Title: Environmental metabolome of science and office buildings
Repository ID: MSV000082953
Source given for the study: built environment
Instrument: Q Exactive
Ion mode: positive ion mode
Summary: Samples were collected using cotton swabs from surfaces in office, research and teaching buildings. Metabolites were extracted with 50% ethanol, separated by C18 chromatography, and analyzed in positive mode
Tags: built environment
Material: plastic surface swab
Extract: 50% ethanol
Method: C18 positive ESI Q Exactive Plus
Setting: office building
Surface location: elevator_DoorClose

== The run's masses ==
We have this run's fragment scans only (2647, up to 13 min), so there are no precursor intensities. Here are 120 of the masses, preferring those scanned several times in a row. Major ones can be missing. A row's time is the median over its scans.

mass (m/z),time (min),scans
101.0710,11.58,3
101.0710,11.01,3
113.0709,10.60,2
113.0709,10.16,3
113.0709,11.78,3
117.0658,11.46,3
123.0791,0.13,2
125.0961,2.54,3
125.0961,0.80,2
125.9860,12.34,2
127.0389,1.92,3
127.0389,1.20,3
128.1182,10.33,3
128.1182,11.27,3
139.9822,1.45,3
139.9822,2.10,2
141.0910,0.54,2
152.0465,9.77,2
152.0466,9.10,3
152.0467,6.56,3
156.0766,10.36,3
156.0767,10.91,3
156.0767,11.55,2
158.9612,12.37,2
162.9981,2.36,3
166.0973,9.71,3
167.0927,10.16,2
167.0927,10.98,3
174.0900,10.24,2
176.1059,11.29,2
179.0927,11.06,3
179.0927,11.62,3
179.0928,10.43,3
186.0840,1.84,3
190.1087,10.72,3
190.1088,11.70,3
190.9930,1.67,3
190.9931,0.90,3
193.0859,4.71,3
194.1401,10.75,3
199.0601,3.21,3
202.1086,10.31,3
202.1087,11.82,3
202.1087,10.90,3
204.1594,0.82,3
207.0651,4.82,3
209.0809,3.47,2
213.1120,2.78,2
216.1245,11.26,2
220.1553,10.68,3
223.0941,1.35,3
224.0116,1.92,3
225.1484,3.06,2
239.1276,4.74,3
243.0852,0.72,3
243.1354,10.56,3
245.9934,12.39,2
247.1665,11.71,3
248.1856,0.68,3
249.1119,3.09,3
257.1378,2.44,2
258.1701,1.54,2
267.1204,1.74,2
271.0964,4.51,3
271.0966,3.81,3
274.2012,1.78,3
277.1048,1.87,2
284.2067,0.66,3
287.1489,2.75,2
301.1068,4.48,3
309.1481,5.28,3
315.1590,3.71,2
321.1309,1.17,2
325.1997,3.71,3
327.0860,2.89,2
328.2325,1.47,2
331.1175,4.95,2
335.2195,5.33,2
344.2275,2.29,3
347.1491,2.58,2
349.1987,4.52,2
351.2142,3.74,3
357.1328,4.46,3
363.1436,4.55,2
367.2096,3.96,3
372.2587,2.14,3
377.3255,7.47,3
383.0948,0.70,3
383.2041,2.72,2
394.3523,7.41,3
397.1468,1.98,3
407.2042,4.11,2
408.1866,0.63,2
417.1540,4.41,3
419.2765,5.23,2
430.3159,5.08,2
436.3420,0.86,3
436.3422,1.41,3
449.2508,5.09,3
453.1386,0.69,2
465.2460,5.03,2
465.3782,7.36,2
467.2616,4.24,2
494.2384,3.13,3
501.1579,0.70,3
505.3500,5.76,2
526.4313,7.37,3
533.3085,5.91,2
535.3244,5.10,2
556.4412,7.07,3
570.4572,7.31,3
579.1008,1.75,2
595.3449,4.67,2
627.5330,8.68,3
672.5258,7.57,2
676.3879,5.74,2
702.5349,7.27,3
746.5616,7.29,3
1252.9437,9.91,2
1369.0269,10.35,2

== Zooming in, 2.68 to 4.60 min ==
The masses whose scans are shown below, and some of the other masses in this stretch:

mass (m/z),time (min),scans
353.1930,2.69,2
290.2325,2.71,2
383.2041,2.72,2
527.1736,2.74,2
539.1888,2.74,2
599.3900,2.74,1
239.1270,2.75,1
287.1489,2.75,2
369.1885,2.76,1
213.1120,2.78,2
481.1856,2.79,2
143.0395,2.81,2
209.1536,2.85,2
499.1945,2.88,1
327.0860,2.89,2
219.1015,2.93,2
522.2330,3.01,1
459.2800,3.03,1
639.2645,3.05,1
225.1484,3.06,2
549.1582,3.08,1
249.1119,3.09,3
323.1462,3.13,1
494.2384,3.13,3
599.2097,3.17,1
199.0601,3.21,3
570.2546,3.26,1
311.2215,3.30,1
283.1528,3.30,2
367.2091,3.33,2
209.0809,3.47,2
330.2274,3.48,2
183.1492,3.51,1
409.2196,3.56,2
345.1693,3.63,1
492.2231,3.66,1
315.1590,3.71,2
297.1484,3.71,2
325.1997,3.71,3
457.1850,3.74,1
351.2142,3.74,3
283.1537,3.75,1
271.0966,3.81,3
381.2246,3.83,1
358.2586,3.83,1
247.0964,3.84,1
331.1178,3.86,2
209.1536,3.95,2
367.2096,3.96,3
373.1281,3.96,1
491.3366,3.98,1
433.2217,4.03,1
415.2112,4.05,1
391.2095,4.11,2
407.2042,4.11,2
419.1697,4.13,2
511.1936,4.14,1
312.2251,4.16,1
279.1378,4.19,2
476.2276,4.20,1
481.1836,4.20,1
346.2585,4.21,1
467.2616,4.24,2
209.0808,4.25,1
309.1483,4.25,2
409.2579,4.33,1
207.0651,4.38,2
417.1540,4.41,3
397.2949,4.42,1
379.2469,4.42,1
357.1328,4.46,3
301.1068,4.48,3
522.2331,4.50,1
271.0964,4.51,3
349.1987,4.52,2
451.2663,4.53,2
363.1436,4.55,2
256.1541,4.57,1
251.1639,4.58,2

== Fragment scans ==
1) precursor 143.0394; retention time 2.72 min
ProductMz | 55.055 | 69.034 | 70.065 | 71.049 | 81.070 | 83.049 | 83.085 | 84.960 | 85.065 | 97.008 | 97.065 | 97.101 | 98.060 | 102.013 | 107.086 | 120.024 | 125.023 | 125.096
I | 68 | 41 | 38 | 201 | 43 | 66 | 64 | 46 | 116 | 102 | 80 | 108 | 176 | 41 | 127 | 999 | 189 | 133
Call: Small ions: 98.060 C5H8NO+, 97.065 C6H9O+, 83.049 C5H7O+, 71.049 C4H7O+.

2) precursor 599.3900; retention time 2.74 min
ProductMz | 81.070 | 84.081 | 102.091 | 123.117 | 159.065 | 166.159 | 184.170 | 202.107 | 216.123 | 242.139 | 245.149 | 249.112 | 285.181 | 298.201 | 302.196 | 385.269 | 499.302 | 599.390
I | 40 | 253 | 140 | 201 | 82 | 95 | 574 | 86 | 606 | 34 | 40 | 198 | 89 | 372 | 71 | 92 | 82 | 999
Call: Ion formula probably C31H55N2O9+. Confidence 0.67.

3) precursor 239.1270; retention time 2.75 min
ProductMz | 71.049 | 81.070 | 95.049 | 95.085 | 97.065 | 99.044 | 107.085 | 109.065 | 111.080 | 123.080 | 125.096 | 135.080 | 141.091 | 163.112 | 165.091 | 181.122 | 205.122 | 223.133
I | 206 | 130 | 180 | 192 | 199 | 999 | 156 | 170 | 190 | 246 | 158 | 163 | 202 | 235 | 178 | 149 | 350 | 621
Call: Neutral losses: C5H8O4 to 107.085. Ion formula probably C13H19O4+. A better scan would help confirm this. Confidence 0.73.

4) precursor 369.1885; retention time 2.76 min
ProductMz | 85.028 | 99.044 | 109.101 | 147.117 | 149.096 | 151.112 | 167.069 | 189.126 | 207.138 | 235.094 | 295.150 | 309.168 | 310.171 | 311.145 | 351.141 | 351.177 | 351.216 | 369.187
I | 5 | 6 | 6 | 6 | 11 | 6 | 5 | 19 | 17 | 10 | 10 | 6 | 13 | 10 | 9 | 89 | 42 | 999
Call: Neutral losses: H2O to 351.177. Small ions: 151.112 C10H15O+, 149.096 C10H13O+, 147.117 C11H15+, 109.101 C8H13+, 99.044 C5H7O2+.

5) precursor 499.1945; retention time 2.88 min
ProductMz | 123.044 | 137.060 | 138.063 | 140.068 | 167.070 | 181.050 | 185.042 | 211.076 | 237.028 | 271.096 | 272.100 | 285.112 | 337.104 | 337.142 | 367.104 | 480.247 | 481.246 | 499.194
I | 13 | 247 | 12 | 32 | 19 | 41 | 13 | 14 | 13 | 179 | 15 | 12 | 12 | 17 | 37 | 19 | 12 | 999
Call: Likely formula C25H32O9 ([M+Na]+, ion C25H32NaO9+). Confidence 0.97.

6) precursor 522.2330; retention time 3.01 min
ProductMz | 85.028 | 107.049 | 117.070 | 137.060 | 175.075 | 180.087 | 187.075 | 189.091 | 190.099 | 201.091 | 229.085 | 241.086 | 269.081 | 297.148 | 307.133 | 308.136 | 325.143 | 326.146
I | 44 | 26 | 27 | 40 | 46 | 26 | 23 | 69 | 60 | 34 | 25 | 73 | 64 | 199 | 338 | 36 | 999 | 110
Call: Likely formula C26H32O10 ([M+NH4]+, ion C26H36NO10+). Confidence 0.96.

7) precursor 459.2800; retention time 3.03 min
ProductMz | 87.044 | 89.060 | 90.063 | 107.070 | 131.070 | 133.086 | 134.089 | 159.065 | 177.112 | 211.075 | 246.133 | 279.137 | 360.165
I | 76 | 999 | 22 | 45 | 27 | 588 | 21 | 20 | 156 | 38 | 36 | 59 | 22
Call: [M+H]+ of C20H42O11, probably decaethylene glycol, OCCOCCOCCOCCOCCOCCOCCOCCOCCOCCO. Confidence 0.90.
Candidates for C20H42O11 [M+H]+, with the chance of each:
  decaethylene glycol, OCCOCCOCCOCCOCCOCCOCCOCCOCCOCCO: 0.90
  none of these: 0.10

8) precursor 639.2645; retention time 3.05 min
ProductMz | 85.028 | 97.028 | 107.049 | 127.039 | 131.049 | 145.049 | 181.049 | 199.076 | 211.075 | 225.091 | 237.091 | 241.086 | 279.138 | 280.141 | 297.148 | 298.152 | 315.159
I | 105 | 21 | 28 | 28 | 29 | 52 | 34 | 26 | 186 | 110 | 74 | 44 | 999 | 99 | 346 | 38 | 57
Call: Composition C31H43O14+; not identified further. Confidence 0.99.

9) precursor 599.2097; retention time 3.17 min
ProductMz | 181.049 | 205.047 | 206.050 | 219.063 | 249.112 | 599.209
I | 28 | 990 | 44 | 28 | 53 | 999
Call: Likely formula C29H36O12 ([M+Na]+, ion C29H36NaO12+). Confidence 0.99.

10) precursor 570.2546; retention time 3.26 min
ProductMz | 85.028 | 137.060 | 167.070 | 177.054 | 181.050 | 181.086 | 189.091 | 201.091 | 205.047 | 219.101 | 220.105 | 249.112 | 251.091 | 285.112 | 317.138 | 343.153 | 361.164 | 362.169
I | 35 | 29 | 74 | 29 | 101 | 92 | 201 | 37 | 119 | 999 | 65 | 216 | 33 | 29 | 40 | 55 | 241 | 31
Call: Likely formula C27H36O12 ([M+NH4]+, ion C27H40NO12+). Confidence 0.94.

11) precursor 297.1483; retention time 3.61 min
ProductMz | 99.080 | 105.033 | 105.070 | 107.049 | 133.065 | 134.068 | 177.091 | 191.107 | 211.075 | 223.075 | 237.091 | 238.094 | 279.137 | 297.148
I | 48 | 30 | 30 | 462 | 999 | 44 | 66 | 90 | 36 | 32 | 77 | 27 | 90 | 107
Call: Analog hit: Enterolactone | O=C1OCC(Cc2cccc(O)c2)C1Cc1cccc(O)c1 | [M+H-H2O]+ | delta +16.0313 | +CH4. That gives C19H21O3+. Treat the relationship as a lead only.

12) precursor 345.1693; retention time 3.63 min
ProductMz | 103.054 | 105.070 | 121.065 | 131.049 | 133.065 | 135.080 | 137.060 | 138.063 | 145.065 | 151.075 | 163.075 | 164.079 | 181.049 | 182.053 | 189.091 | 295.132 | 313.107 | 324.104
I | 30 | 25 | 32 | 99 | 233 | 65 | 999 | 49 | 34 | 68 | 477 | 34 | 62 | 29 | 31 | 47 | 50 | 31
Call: Likely formula C20H24O5 ([M+H]+, ion C20H25O5+). Confidence 0.97.
Candidates, with the chance of each:
  Secoisolariciresinol, COc1cc(CC(CO)C(CO)Cc2ccc(O)c(OC)c2)ccc1O as [M+H-H2O]+: 0.12
  3,4-Divanillyltetrahydrofuran, COc1cc(CC2COCC2Cc2ccc(O)c(OC)c2)ccc1O as [M+H]+: 0.03
  none of these: 0.85

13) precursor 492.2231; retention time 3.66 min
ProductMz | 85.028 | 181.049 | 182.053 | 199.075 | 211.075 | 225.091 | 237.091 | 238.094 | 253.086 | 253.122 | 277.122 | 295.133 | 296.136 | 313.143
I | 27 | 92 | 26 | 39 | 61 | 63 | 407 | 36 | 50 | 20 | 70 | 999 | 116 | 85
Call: Likely formula C25H30O9 ([M+NH4]+, ion C25H34NO9+). Confidence 1.00.

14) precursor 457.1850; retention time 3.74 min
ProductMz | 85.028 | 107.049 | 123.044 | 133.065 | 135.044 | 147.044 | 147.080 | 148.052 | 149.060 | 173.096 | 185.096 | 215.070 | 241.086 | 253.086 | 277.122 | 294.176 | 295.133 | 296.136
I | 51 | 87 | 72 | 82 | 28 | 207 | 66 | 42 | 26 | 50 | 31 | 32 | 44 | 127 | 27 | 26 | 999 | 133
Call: Composition C25H29O8+; not identified further. Confidence 0.93.

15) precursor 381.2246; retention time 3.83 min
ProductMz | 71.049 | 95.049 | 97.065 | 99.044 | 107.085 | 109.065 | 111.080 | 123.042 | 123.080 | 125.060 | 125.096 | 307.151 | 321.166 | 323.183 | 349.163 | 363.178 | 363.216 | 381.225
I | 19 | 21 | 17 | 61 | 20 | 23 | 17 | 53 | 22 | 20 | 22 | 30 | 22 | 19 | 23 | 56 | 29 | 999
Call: Small ions: 125.096 C8H13O+, 123.080 C8H11O+, 109.065 C7H9O+, 99.044 C5H7O2+, 95.049 C6H7O+.

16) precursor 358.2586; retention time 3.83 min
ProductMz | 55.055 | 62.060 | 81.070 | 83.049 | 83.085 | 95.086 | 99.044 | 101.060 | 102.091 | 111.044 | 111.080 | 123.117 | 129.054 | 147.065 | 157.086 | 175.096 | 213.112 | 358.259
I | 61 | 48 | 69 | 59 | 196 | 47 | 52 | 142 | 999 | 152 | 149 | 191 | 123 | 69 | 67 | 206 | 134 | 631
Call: Ion formula probably C19H36NO5+. Confidence 0.81.

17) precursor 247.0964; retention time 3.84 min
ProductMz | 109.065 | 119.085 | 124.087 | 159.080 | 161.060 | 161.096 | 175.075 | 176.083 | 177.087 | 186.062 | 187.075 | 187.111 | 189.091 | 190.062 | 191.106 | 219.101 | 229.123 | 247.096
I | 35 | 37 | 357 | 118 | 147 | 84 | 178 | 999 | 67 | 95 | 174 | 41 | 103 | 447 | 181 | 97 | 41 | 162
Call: Composition C14H15O4+; not identified further. Confidence 0.99.

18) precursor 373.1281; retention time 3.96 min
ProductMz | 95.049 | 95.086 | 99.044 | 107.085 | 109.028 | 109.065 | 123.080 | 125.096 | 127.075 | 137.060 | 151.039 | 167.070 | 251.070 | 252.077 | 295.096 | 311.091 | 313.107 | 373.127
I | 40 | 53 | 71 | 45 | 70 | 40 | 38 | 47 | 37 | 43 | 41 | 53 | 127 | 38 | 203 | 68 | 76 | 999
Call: Composition C20H21O7+; not identified further. Confidence 0.98.

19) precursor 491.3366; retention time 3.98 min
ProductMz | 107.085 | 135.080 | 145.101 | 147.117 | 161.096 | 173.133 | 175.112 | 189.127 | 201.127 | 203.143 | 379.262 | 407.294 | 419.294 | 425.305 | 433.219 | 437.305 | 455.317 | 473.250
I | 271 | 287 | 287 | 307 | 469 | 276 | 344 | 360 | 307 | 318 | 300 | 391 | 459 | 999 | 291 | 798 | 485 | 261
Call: Composition C29H47O6+; not identified further. Confidence 0.99.

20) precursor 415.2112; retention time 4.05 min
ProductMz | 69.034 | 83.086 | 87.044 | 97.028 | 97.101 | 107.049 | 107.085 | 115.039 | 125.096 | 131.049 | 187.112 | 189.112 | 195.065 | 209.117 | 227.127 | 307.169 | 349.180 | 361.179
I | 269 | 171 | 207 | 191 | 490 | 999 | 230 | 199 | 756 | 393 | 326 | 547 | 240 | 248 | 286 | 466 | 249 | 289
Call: Composition C24H31O6+; not identified further. Confidence 0.98.

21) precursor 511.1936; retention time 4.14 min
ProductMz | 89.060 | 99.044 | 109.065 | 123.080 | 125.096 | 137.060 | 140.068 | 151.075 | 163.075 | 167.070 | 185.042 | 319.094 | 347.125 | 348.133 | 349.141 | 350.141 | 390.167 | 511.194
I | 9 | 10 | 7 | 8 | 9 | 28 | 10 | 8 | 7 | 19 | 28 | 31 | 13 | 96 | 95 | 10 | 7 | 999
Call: Likely formula C26H32O9 ([M+Na]+, ion C26H32NaO9+). Confidence 0.97.

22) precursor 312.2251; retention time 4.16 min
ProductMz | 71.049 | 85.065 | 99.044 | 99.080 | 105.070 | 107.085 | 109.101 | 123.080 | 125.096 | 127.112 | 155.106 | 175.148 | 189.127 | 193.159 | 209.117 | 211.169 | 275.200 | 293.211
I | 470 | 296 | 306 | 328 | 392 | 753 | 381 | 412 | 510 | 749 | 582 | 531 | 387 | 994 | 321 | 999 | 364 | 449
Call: Small ions: 127.112 C8H15O+, 109.101 C8H13+, 107.085 C8H11+, 105.070 C8H9+, 71.049 C4H7O+.

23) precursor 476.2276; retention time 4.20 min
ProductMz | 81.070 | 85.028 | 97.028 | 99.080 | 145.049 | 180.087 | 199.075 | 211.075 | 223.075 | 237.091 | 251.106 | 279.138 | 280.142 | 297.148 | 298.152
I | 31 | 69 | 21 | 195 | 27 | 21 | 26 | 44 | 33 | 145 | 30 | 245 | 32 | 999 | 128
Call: Likely formula C25H30O8 ([M+NH4]+, ion C25H34NO8+). Confidence 1.00.
Candidates for C25H30O8 [M+NH4]+, with the chance of each:
  O=C1CCCCc2ccc(O)c(c2)-c2cc(ccc2OC2OC(CO)C(O)C(O)C2O)CC1: 0.14
  O=C1CCCCc2ccc(OC3OC(CO)C(O)C(O)C3O)c(c2)Oc2ccc(cc2)CC1: 0.11
  none of these: 0.75

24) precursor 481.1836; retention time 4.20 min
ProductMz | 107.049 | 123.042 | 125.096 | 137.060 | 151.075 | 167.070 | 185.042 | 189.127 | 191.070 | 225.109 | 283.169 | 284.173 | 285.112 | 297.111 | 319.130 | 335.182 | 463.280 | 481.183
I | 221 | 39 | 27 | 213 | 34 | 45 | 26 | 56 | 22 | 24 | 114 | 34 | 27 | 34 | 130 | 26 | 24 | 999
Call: Appears at about the same time as scan 23, and together they fit one molecule, C25H30O8, as [M+NH4]+ there and [M+Na]+ here. That would make the ion C25H30NaO8+.

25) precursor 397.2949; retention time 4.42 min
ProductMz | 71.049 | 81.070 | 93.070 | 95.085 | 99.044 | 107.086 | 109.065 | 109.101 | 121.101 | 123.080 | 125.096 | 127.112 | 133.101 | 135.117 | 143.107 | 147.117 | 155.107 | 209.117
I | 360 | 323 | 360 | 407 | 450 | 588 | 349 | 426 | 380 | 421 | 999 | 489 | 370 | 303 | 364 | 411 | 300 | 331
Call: Likely formula C23H40O5 ([M+H]+, ion C23H41O5+). Confidence 0.87.

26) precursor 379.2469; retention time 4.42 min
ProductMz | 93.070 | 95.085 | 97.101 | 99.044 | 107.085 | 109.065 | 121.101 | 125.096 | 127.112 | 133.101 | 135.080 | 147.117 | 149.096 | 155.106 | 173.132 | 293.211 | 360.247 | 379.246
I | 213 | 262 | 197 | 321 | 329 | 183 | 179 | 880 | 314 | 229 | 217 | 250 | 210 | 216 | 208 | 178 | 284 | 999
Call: Likely formula C22H34O5 ([M+H]+, ion C22H35O5+). Confidence 0.76.

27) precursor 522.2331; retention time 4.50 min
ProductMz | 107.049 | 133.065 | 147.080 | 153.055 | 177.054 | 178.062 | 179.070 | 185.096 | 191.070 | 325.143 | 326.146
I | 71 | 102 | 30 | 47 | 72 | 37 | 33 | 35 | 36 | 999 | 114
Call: Likely formula C26H32O10 ([M+NH4]+, ion C26H36NO10+). Confidence 0.90.
Candidates for C26H32O10 [M+NH4]+, with the chance of each:
  Myricatomentoside I, COc1c2ccc(c1OC1OC(CO)C(O)C(O)C1O)CCCCC(=O)CCc1ccc(O)c(c1)O2: 0.15
  COc1cc2ccc1Oc1cc(ccc1O)CCC(OC1OC(CO)C(O)C(O)C1O)CC(=O)CC2: 0.06
  none of these: 0.79

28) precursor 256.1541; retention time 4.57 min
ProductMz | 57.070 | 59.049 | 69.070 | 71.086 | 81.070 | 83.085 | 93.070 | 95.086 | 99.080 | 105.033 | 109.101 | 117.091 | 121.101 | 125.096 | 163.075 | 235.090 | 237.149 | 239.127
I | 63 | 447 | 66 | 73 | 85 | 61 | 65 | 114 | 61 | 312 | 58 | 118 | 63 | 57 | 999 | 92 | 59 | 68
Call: Composition C13H22NO4+; not identified further. Confidence 1.00.

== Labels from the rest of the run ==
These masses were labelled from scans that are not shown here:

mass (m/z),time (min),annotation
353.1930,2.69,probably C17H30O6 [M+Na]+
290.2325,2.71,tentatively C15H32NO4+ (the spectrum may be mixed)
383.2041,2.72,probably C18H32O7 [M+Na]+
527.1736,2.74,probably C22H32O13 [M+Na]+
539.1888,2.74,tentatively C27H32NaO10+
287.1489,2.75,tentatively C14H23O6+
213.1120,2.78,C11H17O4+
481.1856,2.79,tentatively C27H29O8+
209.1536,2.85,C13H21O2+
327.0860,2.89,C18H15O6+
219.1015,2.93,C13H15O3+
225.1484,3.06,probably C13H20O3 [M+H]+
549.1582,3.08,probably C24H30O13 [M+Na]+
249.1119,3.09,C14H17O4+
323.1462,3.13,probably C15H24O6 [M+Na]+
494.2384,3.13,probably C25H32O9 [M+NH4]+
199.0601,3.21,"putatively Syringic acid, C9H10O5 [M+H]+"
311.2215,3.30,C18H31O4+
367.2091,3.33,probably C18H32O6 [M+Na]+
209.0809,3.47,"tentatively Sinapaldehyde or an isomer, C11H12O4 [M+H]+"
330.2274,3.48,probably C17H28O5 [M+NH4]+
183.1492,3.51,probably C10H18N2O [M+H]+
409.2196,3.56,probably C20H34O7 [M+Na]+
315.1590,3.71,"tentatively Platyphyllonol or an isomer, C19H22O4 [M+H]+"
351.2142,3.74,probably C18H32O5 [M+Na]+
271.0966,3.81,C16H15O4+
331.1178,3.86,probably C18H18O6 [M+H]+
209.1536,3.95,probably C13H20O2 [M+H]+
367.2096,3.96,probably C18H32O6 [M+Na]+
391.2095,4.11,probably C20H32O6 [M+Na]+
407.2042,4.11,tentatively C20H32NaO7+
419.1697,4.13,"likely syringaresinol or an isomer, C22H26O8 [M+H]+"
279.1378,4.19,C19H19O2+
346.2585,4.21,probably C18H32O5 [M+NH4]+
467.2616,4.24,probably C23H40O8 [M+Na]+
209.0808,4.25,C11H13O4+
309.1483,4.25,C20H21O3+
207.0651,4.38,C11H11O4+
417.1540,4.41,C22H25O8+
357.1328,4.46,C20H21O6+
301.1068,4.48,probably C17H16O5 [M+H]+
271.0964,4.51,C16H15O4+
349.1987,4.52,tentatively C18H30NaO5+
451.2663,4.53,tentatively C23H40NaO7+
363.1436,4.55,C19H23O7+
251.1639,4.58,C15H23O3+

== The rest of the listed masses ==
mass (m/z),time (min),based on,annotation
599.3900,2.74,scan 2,tentatively C31H55N2O9+
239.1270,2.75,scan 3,tentatively C13H19O4+
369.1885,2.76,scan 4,unknown
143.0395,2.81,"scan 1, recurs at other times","unknown (perhaps background, or a peak's tail)"
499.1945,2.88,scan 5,probably C25H32O9 [M+Na]+
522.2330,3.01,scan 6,probably C26H32O10 [M+NH4]+
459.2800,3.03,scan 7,"likely decaethylene glycol, C20H42O11 [M+H]+, usually a lab contaminant"
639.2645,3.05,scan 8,C31H43O14+
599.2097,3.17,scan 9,probably C29H36O12 [M+Na]+
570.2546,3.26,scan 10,probably C27H36O12 [M+NH4]+
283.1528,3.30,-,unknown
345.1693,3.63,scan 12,probably C20H24O5 [M+H]+
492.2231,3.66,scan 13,probably C25H30O9 [M+NH4]+
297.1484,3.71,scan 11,C19H21O3+
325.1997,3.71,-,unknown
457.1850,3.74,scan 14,C25H29O8+
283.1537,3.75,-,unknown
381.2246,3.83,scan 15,unknown
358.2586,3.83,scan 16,tentatively C19H36NO5+
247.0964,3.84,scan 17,C14H15O4+
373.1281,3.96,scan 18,C20H21O7+
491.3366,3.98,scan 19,C29H47O6+
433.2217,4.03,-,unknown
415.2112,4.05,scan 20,C24H31O6+
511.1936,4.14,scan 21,probably C26H32O9 [M+Na]+
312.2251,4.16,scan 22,unknown
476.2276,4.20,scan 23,probably C25H30O8 [M+NH4]+
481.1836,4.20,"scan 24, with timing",probably [M+Na]+ of the molecule that gives 476.2276 (C25H30O8)
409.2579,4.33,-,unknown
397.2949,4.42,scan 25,probably C23H40O5 [M+H]+
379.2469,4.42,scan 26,probably C22H34O5 [M+H]+
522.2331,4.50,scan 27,probably C26H32O10 [M+NH4]+
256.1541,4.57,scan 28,C13H22NO4+

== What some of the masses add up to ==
- At 4.20 min, 2 masses probably come from one molecule, C25H30O8: 476.2276 [M+NH4]+ and 481.1836 [M+Na]+.